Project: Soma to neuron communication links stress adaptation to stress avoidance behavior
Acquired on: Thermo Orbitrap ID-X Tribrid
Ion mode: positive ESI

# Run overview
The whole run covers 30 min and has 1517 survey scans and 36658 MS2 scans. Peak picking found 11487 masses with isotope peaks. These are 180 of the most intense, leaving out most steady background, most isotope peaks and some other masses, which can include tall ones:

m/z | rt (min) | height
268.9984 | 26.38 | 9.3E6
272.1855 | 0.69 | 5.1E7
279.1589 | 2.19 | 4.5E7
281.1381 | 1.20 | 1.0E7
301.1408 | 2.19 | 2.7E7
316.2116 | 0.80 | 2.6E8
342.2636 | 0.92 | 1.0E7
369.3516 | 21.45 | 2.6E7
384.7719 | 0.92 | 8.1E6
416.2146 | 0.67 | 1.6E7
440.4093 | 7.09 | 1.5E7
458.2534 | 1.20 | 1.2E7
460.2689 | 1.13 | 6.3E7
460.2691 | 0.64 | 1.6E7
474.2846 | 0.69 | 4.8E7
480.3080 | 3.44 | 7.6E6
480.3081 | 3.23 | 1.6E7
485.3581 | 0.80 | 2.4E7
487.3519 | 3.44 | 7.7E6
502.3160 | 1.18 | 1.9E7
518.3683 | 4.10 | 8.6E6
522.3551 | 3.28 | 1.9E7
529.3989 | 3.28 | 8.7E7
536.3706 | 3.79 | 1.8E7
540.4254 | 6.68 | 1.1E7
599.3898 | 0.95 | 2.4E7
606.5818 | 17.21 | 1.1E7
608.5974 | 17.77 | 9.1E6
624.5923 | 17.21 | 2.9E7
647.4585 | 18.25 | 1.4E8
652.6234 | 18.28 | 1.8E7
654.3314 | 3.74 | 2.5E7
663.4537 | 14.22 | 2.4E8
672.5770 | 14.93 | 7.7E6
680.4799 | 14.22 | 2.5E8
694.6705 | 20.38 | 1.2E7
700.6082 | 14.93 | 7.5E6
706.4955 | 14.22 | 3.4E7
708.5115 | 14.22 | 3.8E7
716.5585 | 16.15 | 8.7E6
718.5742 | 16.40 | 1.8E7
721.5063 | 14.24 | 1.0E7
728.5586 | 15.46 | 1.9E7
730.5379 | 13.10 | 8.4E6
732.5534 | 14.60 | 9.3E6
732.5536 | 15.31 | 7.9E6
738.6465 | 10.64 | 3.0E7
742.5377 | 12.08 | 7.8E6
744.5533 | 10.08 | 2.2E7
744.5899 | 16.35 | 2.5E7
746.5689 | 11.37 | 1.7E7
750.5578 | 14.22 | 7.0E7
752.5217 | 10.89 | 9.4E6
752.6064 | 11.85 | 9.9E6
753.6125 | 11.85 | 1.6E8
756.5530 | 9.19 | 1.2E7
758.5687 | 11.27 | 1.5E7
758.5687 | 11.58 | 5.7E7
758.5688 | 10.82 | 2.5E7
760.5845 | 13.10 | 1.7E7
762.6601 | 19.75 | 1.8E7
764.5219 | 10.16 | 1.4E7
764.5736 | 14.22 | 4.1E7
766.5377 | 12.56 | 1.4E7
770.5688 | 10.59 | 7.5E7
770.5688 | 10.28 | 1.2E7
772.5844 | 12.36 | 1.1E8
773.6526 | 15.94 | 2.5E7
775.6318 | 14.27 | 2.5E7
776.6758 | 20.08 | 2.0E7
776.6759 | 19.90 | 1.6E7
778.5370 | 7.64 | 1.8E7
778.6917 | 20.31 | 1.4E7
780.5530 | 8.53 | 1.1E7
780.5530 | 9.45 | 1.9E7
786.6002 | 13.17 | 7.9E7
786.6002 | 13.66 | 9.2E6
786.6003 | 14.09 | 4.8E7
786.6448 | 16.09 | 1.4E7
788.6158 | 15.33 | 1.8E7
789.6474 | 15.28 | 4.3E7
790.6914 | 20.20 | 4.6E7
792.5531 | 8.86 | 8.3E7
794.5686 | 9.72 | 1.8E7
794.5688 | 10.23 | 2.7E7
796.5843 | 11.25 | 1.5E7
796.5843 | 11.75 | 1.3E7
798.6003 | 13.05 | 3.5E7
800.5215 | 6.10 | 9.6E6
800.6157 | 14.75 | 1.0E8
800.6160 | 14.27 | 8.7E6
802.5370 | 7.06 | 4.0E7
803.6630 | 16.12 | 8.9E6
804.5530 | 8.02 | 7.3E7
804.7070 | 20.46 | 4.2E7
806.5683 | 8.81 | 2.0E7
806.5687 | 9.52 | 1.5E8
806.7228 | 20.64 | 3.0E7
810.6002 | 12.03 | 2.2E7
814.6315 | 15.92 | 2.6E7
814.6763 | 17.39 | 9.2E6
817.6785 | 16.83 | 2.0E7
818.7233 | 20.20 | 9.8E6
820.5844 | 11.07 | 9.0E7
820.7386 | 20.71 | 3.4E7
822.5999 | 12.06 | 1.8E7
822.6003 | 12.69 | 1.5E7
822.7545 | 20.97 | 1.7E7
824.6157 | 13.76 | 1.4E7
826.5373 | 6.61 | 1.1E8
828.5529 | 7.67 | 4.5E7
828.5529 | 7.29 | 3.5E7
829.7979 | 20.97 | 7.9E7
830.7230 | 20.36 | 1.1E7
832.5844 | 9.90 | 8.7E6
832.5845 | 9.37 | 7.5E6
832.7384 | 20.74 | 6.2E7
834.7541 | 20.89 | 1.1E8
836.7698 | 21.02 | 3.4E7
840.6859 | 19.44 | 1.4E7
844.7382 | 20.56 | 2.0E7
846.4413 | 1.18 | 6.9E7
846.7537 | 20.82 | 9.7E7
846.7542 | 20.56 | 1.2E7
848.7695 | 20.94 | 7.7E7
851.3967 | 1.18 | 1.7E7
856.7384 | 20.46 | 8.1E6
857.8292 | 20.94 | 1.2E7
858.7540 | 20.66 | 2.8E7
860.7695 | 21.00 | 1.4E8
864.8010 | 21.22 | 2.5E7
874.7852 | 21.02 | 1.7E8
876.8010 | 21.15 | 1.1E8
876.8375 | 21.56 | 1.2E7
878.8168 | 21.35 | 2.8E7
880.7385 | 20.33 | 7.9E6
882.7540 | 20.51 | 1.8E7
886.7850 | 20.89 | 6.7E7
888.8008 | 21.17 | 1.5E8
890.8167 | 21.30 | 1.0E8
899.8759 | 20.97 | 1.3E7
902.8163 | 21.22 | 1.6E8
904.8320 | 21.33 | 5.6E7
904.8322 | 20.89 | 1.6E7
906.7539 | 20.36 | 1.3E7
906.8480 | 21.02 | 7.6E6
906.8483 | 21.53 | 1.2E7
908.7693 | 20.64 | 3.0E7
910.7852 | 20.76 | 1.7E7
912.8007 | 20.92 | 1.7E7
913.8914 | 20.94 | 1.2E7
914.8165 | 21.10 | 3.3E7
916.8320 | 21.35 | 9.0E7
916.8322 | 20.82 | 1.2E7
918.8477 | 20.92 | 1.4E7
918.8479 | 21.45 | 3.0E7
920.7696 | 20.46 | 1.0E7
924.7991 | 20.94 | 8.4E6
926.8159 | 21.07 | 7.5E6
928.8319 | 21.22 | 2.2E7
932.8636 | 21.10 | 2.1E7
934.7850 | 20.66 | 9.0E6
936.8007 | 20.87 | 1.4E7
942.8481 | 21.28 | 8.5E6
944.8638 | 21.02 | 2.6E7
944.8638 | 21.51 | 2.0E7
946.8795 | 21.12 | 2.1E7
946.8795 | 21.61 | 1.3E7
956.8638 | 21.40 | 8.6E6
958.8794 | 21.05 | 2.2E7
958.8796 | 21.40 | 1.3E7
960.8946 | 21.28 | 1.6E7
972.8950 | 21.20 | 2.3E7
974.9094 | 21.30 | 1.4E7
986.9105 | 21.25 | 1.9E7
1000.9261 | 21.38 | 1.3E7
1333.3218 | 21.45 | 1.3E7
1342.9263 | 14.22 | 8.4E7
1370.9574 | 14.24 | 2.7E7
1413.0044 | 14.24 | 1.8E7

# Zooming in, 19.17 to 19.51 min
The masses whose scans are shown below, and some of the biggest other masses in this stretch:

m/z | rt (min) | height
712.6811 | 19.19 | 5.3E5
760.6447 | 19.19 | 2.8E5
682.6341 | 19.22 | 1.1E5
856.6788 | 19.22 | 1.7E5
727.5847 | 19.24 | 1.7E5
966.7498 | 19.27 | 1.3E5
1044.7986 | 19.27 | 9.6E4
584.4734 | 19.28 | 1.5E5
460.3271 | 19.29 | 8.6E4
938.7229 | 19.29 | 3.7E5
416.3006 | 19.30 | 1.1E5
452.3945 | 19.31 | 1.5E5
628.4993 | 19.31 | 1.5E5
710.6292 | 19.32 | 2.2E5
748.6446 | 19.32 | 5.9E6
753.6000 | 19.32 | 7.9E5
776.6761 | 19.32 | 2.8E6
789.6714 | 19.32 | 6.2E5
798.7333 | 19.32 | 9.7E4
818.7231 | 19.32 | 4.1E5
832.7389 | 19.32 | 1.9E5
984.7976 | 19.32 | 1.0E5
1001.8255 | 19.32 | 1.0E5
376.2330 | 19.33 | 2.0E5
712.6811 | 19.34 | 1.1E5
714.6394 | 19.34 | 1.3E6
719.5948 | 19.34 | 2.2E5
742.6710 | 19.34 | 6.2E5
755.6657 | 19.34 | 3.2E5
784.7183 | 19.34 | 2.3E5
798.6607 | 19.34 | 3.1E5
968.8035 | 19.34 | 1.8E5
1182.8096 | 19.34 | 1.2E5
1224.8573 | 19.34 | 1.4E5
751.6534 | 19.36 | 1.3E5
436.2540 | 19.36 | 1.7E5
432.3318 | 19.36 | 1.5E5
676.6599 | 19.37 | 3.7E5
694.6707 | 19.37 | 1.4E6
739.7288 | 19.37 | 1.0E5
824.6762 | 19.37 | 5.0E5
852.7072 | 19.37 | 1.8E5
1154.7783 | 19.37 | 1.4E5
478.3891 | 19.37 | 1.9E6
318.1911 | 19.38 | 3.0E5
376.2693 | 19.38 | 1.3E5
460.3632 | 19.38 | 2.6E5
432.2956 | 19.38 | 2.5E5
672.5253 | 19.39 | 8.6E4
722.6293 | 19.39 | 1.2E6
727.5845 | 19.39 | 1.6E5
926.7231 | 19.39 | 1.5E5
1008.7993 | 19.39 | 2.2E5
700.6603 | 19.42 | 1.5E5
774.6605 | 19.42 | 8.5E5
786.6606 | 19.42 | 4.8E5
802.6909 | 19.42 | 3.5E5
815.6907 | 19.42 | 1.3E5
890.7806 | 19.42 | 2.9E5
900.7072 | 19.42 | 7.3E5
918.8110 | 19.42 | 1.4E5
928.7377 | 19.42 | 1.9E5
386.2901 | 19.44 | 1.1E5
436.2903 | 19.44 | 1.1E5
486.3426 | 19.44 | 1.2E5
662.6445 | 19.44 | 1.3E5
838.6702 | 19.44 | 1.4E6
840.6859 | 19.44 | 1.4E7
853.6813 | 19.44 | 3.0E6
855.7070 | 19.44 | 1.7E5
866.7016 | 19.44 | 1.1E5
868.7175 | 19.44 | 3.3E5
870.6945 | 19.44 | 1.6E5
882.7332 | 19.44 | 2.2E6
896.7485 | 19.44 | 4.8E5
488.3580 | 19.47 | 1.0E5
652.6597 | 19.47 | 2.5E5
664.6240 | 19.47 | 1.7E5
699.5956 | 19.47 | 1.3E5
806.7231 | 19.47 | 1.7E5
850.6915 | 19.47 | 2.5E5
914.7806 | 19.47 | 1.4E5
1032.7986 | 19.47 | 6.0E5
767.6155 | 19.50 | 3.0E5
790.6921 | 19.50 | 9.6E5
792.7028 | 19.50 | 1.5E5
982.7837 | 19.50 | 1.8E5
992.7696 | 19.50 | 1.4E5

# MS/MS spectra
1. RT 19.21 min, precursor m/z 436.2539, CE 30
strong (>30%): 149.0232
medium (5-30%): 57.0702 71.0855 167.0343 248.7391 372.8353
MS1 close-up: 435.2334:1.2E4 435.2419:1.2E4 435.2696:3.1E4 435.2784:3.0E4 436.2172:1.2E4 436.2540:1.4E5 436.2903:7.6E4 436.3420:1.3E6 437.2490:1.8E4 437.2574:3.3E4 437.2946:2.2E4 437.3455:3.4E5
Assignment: Fragments with one fitting formula: 71.0855 C5H11+, 57.0702 C4H9+. The spectrum may be mixed.

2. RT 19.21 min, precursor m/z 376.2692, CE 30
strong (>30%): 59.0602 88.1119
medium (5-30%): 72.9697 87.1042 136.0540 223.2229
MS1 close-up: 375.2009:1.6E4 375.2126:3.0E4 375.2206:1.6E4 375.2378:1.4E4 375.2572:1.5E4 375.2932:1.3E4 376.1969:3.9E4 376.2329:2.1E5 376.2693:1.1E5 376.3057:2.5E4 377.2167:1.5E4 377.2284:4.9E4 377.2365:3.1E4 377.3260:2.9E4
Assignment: Ion formula probably C19H38NO6+. This scan alone may not settle the call. Estimated probability 0.88. The spectrum may be mixed.
Peak formulas, by exact mass:
- 88.1119 C5H14N+

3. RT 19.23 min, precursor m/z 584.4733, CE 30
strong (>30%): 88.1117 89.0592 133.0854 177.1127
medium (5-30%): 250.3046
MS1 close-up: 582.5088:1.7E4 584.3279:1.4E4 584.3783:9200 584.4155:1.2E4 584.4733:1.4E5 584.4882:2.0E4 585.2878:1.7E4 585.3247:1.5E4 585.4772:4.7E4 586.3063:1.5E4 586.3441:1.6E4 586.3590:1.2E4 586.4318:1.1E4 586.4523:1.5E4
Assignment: Ion formula probably C30H66NO9+. Estimated probability 0.72.
Peak formulas, by exact mass:
- 89.0592 C4H9O2+
- 133.0854 C6H13O3+
- 177.1127 C8H17O4+

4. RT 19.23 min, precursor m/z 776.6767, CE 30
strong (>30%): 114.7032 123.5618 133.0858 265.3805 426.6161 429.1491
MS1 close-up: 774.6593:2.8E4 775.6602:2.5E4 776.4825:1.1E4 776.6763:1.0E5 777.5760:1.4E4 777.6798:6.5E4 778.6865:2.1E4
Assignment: The ion is C48H90NO6+. This scan alone may not settle the call. Much of the strong signal is not assigned to this ion.

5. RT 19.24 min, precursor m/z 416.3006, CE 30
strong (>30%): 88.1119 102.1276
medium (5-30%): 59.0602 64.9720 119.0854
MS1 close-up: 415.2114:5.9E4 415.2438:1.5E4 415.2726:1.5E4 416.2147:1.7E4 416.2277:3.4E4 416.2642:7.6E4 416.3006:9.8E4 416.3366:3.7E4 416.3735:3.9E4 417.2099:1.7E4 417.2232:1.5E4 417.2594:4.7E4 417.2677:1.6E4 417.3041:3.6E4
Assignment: Fragments with one fitting formula: 119.0854 C9H11+, 102.1276 C6H16N+, 88.1119 C5H14N+, 59.0602 C2H7N2+. The spectrum may be mixed.

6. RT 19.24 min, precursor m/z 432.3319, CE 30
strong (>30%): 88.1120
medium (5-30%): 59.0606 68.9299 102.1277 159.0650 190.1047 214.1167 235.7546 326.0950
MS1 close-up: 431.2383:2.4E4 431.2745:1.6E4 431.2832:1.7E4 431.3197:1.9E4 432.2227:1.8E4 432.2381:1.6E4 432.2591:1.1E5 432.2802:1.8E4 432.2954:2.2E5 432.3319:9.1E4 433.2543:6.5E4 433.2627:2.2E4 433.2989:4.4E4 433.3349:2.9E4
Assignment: Ion formula probably C23H46NO6+. This spectrum alone may not be enough to confirm it. Estimated probability 0.59. The spectrum may be mixed.
Peak formulas, by exact mass:
- 159.0650 C7H11O4+

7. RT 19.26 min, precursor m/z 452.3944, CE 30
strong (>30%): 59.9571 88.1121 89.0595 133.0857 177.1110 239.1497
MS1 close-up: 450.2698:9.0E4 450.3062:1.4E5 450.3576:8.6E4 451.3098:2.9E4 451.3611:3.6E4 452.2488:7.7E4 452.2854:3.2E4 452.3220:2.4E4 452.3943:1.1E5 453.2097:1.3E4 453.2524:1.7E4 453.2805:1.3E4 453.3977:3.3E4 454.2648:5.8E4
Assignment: Ion formula probably C24H54NO6+. Estimated probability 0.80. The spectrum may be mixed.

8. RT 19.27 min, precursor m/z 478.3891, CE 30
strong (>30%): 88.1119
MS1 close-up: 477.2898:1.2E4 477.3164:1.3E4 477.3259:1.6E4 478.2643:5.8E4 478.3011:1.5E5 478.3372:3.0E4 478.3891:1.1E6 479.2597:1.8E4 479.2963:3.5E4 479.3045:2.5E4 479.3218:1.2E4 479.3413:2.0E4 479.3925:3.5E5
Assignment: Ion formula probably C29H52NO4+. Estimated probability 0.85.
Peak formulas, by exact mass:
- 88.1119 C5H14N+

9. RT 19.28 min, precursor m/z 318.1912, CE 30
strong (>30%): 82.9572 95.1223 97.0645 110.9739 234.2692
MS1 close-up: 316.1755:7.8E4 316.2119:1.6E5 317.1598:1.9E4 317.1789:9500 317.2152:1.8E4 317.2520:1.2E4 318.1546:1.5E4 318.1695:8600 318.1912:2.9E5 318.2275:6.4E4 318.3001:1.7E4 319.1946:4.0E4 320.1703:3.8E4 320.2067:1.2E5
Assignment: Ion formula probably C15H28NO6+. This scan alone may not settle the call. Much of the strong signal is not assigned to this ion.

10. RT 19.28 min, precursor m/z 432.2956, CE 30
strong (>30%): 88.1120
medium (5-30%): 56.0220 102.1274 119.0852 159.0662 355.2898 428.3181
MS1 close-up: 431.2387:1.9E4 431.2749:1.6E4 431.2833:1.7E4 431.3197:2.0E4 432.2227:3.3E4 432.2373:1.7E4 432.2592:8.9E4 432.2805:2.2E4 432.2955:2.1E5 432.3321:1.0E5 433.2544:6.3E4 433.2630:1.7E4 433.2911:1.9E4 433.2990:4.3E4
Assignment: Ion formula probably C22H42NO7+. Estimated probability 0.72. The spectrum may be mixed.
Peak formulas, by exact mass:
- 88.1120 C5H14N+
- 102.1274 C6H16N+
- 119.0852 C9H11+
Possible structures for C22H38O7 [M+NH4]+ (probability):
- 14% Ascorbyl palmitate, CCCCCCCCCCCCCCCC(=O)OCC(O)C1OC(=O)C(O)=C1O
- 86% none of these

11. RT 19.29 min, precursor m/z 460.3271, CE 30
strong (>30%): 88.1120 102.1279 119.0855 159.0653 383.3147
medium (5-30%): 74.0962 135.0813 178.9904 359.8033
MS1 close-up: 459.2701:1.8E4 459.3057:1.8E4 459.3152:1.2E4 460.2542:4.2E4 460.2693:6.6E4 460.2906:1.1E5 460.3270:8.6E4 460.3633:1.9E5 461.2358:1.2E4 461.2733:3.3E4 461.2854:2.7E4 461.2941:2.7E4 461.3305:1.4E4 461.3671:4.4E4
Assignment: Fragments with one fitting formula: 159.0653 C7H11O4+, 119.0855 C9H11+, 102.1279 C6H16N+, 88.1120 C5H14N+, 74.0962 C4H12N+. The spectrum may be mixed.

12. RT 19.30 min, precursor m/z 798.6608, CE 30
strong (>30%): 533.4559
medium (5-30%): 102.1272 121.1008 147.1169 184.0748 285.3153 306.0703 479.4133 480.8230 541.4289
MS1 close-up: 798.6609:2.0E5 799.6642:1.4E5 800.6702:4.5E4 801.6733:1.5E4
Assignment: Likely formula C50H84O6 ([M+NH4]+, ion C50H88NO6+). This scan alone may not settle the call. Estimated probability 0.93.
Peak formulas, by exact mass:
- 121.1008 C9H13+
- 147.1169 C11H15+
- 184.0748 C12H10NO+
- 285.3153 C19H41O+
- 533.4559 C34H61O4+

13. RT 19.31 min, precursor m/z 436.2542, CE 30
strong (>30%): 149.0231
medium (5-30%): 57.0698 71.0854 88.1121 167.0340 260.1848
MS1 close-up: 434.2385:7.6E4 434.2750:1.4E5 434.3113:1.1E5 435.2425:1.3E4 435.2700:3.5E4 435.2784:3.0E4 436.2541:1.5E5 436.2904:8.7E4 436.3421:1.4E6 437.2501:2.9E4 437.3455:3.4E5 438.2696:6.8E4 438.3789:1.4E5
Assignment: Fragments with one fitting formula: 88.1121 C5H14N+, 71.0854 C5H11+, 57.0698 C4H9+. The spectrum may be mixed.

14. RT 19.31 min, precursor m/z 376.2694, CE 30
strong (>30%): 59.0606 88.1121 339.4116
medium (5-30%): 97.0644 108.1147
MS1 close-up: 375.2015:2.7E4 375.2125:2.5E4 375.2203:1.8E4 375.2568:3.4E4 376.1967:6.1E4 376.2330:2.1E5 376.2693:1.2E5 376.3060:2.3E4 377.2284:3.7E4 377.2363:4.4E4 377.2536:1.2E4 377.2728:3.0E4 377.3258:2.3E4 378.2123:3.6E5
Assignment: Ion formula probably C19H38NO6+. This scan alone may not settle the call. Estimated probability 0.88. The spectrum may be mixed.
Peak formulas, by exact mass:
- 88.1121 C5H14N+
- 97.0644 C6H9O+

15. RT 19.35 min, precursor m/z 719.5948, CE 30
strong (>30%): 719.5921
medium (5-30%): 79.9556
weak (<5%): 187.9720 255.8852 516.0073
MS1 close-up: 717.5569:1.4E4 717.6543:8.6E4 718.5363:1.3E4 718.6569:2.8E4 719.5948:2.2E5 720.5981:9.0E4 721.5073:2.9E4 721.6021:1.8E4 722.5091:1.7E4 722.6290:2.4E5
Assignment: Ion formula probably C46H80NaO4+. Another ion of the same compound would help confirm this.

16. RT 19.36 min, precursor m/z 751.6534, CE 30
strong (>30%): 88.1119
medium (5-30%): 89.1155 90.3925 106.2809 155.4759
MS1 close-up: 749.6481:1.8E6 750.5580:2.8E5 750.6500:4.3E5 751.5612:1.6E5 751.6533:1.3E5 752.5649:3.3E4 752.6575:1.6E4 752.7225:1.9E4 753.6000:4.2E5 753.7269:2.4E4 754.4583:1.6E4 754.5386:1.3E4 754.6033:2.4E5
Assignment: Ion formula probably C45H87N2O6+. Another ion of the same compound would help confirm this. Estimated probability 0.63. The spectrum may be mixed.
Peak formulas, by exact mass:
- 88.1119 C5H14N+

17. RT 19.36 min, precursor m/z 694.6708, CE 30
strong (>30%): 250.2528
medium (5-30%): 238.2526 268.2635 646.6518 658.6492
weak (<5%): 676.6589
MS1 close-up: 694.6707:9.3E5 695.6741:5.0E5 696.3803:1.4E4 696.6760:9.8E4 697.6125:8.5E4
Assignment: Likely formula C44H87NO4 ([M+H]+, ion C44H88NO4+). Estimated probability 0.99. Likely class: Sphingolipids.
Peak formulas, by exact mass:
- 238.2526 C16H32N+
- 250.2528 C17H32N+
- 268.2635 C17H34NO+
- 658.6492 C44H84NO2+ loss of 2 H2O
- 676.6589 C44H86NO3+ loss of H2O

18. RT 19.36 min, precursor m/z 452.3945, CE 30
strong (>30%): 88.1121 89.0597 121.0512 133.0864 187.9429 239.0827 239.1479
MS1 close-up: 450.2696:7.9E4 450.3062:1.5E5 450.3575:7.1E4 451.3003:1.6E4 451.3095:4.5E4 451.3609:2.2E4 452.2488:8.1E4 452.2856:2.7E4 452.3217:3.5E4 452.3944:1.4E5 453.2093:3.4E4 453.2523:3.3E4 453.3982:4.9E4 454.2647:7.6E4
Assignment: Ion formula probably C24H54NO6+. Estimated probability 0.80. The spectrum may be mixed.
Peak formulas, by exact mass:
- 239.1479 C10H23O6+

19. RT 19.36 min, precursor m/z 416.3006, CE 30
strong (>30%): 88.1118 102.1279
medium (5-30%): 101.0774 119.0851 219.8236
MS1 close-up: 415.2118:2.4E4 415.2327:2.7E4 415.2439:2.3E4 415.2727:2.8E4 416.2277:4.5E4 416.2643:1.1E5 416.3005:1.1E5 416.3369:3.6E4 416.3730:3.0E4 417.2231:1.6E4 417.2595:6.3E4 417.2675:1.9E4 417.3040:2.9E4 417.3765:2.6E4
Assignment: Ion formula probably C22H42NO6+. This scan alone may not settle the call. Estimated probability 0.79. The spectrum may be mixed.
Peak formulas, by exact mass:
- 88.1118 C5H14N+
- 102.1279 C6H16N+
- 119.0851 C9H11+

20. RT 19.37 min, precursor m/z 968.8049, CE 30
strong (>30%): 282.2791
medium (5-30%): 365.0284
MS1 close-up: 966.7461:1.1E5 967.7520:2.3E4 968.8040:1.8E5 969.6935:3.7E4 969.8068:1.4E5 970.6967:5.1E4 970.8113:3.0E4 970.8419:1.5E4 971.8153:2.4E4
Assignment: The ion is C57H111NO8P+. This scan alone may not settle the call. Estimated probability 0.92.
Peak formulas, by exact mass:
- 282.2791 C18H36NO+
Possible structures for C57H110NO8P [M+H]+ (probability):
- 15% CCCCCCCCC=CCCCCCCCC(=O)OC(COC=CCCCCCCCCCCCCCCCC)COP(=O)(O)OCCNC(=O)CCCCCCCCCCCCCCC
- 6% CCCCC=CCCCCCCCC(=O)OC(COC=CCCCCCCCCCCCCCCCCCCCC)COP(=O)(O)OCCNC(=O)CCCCCCCCCCCCCCC
- 6% CCCCCCC=CCCCCCCCC(=O)OC(COC=CCCCCCCCCCCCCCCCCCC)COP(=O)(O)OCCNC(=O)CCCCCCCCCCCCCCC
- 4% CCCCCCCCC=CCCCCCCCCCCCC(=O)OC(COC=CCCCCCCCCCCCC)COP(=O)(O)OCCNC(=O)CCCCCCCCCCCCCCC
- 4% CCCCCCCCCC=CCCCCC(=O)OC(COC=CCCCCCCCCCCCCCCCCCC)COP(=O)(O)OCCNC(=O)CCCCCCCCCCCCCCC
- 65% none of these

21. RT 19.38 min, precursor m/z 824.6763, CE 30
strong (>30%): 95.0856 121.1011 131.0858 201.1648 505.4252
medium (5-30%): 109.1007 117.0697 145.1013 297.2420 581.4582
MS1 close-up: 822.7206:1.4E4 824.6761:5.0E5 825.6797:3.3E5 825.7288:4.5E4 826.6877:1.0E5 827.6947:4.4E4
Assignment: triacylglycerol; TG 49:7; C52H86O6; [M+NH4]+.
Peak formulas, by exact mass:
- 95.0856 C7H11+
- 109.1007 C8H13+
- 117.0697 C9H9+
- 121.1011 C9H13+
- 131.0858 C10H11+
- 145.1013 C11H13+
- 297.2420 C18H33O3+
- 505.4252 C32H57O4+

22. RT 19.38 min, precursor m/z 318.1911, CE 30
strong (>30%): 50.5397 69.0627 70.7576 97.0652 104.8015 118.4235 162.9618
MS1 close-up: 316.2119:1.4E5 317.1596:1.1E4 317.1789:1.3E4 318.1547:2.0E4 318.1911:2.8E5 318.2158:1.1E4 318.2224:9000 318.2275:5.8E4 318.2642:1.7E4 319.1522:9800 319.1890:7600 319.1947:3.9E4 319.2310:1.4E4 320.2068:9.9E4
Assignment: Ion formula probably C15H28NO6+. This scan alone may not settle the call. Much of the strong signal is not assigned to this ion.

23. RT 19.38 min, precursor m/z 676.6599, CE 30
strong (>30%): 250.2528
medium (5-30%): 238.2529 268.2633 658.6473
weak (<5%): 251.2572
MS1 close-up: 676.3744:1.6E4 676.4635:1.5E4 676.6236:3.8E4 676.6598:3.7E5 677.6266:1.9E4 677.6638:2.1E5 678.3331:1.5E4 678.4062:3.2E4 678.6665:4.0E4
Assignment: Appears at about the same time as scan 17, and the two masses fit one molecule, C44H87NO4, as [M+H]+ there and [M+H-H2O]+ here. Without that clue: Tentatively the lipid Cer 44:2;O2 (C44H85NO3, [M+H]+). Estimated probability 0.58.
Peak formulas, by exact mass:
- 238.2529 C16H32N+
- 250.2528 C17H32N+
- 268.2633 C17H34NO+
- 658.6473 C44H84NO2+ loss of H2O

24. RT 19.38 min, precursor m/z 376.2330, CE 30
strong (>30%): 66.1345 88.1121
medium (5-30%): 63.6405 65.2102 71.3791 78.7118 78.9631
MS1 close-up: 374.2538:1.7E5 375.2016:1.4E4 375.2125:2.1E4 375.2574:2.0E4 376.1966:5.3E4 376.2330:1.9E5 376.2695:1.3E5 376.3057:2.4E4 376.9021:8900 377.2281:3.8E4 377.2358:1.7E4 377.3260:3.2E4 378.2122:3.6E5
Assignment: Ion formula probably C18H34NO7+. This scan alone may not settle the call. Much of the strong signal is not assigned to this ion. The spectrum may be mixed.

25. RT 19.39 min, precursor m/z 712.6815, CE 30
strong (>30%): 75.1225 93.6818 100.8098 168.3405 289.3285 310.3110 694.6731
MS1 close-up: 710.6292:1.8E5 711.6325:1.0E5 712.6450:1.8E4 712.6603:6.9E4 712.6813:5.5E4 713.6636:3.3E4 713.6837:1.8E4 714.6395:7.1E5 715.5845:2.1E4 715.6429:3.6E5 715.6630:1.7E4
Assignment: Ion formula probably C44H90NO5+. Much of the strong signal is not assigned to this ion. The spectrum may be mixed.

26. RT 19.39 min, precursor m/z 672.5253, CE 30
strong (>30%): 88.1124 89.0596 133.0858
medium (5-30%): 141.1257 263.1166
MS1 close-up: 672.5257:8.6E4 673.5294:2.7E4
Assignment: Ion formula probably C34H74NO11+. Estimated probability 0.72.
Peak formulas, by exact mass:
- 89.0596 C4H9O2+
- 133.0858 C6H13O3+

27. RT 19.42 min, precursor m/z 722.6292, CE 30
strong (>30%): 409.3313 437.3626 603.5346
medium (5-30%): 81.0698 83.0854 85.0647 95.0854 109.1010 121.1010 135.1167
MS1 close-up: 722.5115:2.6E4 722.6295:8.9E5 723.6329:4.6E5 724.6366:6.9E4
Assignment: Ion formula probably C44H84NO6+.
Peak formulas, by exact mass:
- 81.0698 C6H9+
- 83.0854 C6H11+
- 85.0647 C5H9O+
- 95.0854 C7H11+
- 109.1010 C8H13+
- 121.1010 C9H13+
- 135.1167 C10H15+
- 409.3313 C25H45O4+
- 437.3626 C27H49O4+
- 603.5346 C39H71O4+

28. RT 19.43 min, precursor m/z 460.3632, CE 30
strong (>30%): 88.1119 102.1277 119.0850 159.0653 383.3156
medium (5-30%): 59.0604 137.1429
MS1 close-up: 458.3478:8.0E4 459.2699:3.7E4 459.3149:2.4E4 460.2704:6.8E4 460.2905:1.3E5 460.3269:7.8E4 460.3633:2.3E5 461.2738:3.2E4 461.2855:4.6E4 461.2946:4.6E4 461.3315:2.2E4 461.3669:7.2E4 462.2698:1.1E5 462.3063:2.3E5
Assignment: The ion is C25H50NO6+. Estimated probability 0.96.
Peak formulas, by exact mass:
- 119.0850 C9H11+
- 159.0653 C7H11O4+
- 383.3156 C23H43O4+ loss of C2H7NO2

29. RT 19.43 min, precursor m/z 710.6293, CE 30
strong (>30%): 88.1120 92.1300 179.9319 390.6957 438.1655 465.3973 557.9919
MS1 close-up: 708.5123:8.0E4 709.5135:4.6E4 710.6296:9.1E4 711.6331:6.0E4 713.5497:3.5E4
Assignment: The ion is C43H84NO6+. This scan alone may not settle the call. Much of the strong signal is not assigned to this ion.

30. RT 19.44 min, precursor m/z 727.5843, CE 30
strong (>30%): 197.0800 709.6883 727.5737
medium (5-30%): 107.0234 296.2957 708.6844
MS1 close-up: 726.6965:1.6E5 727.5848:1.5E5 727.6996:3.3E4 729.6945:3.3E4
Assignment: The ion is C44H80NaO6+. Another ion of the same compound would help confirm this.

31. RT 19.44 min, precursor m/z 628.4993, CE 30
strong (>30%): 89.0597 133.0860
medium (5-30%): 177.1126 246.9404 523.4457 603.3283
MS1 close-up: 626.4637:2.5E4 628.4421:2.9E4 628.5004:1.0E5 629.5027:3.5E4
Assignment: [M+NH4]+ of C32H66O10; a weak lead is CCCCCCCCCCCCCCOCCOCCOCCOCCOCCOCCOCCOCCOCCO or something close to it. Estimated probability 0.63.
Peak formulas, by exact mass:
- 89.0597 C4H9O2+
- 133.0860 C6H13O3+
- 177.1126 C8H17O4+

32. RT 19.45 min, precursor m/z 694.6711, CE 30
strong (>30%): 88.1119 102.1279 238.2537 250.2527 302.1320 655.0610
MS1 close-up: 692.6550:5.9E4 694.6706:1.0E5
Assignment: Likely formula C44H87NO4 ([M+H]+, ion C44H88NO4+). Estimated probability 0.83.
Peak formulas, by exact mass:
- 88.1119 C5H14N+
- 102.1279 C6H16N+
- 250.2527 C17H32N+

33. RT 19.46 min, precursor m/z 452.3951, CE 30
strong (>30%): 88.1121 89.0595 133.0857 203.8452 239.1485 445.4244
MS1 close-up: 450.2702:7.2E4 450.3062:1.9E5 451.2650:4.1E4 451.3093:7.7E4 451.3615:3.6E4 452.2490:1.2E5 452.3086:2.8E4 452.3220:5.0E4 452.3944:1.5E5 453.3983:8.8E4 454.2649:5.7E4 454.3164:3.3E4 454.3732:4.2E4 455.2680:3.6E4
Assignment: Ion formula probably C24H54NO6+. Estimated probability 0.80. The spectrum may be mixed.
Peak formulas, by exact mass:
- 239.1485 C10H23O6+

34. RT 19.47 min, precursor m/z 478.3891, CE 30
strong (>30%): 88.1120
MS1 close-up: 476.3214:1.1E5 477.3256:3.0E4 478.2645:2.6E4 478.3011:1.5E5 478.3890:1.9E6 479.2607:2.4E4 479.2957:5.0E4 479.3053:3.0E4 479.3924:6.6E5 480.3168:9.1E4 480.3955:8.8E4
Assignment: The ion is C29H52NO4+. Estimated probability 0.97.
Peak formulas, by exact mass:
- 88.1120 C5H14N+

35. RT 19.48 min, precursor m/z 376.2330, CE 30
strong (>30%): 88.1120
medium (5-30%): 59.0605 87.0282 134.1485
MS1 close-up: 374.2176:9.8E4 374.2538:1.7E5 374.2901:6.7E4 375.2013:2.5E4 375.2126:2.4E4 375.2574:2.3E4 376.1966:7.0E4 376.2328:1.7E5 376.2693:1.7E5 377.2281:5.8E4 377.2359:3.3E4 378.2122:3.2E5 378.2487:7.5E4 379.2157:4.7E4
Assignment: Ion formula probably C18H34NO7+. This scan alone may not settle the call. Estimated probability 0.84. The spectrum may be mixed.
Peak formulas, by exact mass:
- 88.1120 C5H14N+

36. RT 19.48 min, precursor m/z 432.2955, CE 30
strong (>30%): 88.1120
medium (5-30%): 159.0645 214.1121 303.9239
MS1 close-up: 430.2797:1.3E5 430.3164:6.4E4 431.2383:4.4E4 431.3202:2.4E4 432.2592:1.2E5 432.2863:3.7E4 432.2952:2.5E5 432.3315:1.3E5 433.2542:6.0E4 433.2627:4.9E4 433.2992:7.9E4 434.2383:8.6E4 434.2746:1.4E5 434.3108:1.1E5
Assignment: Ion formula probably C22H42NO7+. This scan alone may not settle the call. Estimated probability 0.71. The spectrum may be mixed.
Peak formulas, by exact mass:
- 88.1120 C5H14N+
- 159.0645 C7H11O4+

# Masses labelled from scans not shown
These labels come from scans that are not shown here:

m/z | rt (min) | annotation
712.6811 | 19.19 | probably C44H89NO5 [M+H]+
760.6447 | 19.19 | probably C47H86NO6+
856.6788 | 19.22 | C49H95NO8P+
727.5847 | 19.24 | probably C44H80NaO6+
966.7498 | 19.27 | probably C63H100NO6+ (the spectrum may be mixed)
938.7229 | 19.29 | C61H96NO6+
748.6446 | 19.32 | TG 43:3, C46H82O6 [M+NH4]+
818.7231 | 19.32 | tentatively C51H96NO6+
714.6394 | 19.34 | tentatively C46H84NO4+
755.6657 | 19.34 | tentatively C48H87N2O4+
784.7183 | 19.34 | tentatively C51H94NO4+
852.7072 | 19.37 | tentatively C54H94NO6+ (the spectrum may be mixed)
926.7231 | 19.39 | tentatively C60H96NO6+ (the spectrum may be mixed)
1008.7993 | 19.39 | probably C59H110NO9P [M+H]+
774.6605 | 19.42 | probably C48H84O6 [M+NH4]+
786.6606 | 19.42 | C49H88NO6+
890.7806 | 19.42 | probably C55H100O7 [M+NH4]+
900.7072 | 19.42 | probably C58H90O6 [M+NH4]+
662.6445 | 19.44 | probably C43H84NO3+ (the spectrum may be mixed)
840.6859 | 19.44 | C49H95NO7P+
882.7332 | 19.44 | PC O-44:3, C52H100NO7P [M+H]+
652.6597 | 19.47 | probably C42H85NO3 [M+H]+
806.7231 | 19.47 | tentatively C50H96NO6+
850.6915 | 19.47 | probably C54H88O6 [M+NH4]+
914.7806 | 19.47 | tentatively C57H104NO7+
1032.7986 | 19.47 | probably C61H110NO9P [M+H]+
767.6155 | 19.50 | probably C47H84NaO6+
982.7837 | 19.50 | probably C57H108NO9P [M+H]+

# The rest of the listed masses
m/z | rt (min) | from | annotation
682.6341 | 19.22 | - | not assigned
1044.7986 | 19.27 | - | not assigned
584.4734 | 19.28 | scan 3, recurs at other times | tentatively C30H66NO9+ (perhaps background, or a peak's tail)
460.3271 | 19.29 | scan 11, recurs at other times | not assigned (perhaps background, or a peak's tail)
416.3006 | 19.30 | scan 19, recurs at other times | tentatively C22H42NO6+ (the spectrum may be mixed) (perhaps background, or a peak's tail)
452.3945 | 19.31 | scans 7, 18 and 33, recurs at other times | tentatively C24H54NO6+ (the spectrum may be mixed) (perhaps background, or a peak's tail)
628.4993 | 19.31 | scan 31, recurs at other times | tentatively CCCCCCCCCCCCCCOCCOCCOCCOCCOCCOCCOCCOCCOCCO or an isomer, C32H66O10 [M+NH4]+, usually a lab contaminant (perhaps background, or a peak's tail)
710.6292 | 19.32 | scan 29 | probably C43H84NO6+ (the spectrum may be mixed)
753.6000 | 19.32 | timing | probably [M+Na]+ of the molecule that gives 748.6446 (TG 43:3)
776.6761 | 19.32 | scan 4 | probably C48H90NO6+ (the spectrum may be mixed)
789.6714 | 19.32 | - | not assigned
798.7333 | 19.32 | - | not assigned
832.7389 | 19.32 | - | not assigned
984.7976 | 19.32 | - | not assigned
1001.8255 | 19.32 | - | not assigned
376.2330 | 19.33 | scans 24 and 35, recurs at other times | tentatively C18H34NO7+ (the spectrum may be mixed) (perhaps background, or a peak's tail)
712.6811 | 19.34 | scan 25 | tentatively C44H90NO5+ (the spectrum may be mixed)
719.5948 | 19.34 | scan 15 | tentatively C46H80NaO4+
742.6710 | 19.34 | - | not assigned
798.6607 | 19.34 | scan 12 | probably C50H84O6 [M+NH4]+
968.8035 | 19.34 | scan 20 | probably C57H111NO8P+
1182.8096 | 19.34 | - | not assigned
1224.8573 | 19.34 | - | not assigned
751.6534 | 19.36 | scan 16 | tentatively C45H87N2O6+ (the spectrum may be mixed)
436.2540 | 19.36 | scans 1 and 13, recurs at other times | not assigned (perhaps background, or a peak's tail)
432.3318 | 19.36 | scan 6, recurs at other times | tentatively C23H46NO6+ (the spectrum may be mixed) (perhaps background, or a peak's tail)
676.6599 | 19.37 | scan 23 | tentatively Cer 44:2;O2, C44H85NO3 [M+H]+
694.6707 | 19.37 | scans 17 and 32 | probably C44H87NO4 [M+H]+
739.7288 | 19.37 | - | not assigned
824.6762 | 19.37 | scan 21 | TG 49:7, C52H86O6 [M+NH4]+
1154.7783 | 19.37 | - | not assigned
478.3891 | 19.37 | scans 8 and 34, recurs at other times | tentatively C29H52NO4+ (perhaps background, or a peak's tail)
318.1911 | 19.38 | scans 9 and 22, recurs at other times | tentatively C15H28NO6+ (the spectrum may be mixed) (perhaps background, or a peak's tail)
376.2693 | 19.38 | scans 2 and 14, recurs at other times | tentatively C19H38NO6+ (the spectrum may be mixed) (perhaps background, or a peak's tail)
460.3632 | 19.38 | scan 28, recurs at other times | C25H50NO6+ (perhaps background, or a peak's tail)
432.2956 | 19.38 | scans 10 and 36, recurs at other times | tentatively C22H42NO7+ (the spectrum may be mixed) (perhaps background, or a peak's tail)
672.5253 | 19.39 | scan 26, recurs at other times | tentatively C34H74NO11+ (perhaps background, or a peak's tail)
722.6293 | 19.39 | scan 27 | tentatively C44H84NO6+
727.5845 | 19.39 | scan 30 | probably C44H80NaO6+
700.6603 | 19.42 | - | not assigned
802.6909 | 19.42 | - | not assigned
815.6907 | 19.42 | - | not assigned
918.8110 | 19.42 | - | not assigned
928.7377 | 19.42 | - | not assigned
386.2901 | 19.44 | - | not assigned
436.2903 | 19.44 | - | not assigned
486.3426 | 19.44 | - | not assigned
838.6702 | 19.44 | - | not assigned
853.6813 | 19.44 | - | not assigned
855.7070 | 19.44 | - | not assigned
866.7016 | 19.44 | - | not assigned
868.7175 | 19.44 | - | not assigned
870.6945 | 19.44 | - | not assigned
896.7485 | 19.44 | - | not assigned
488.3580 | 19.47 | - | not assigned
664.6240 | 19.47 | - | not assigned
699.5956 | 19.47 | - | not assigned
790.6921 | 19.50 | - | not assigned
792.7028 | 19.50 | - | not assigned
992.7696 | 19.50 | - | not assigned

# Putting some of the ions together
- At 19.32 min, 2 masses probably come from one molecule, TG 43:3 (C46H82O6): 748.6446 [M+NH4]+ and 753.6000 [M+Na]+.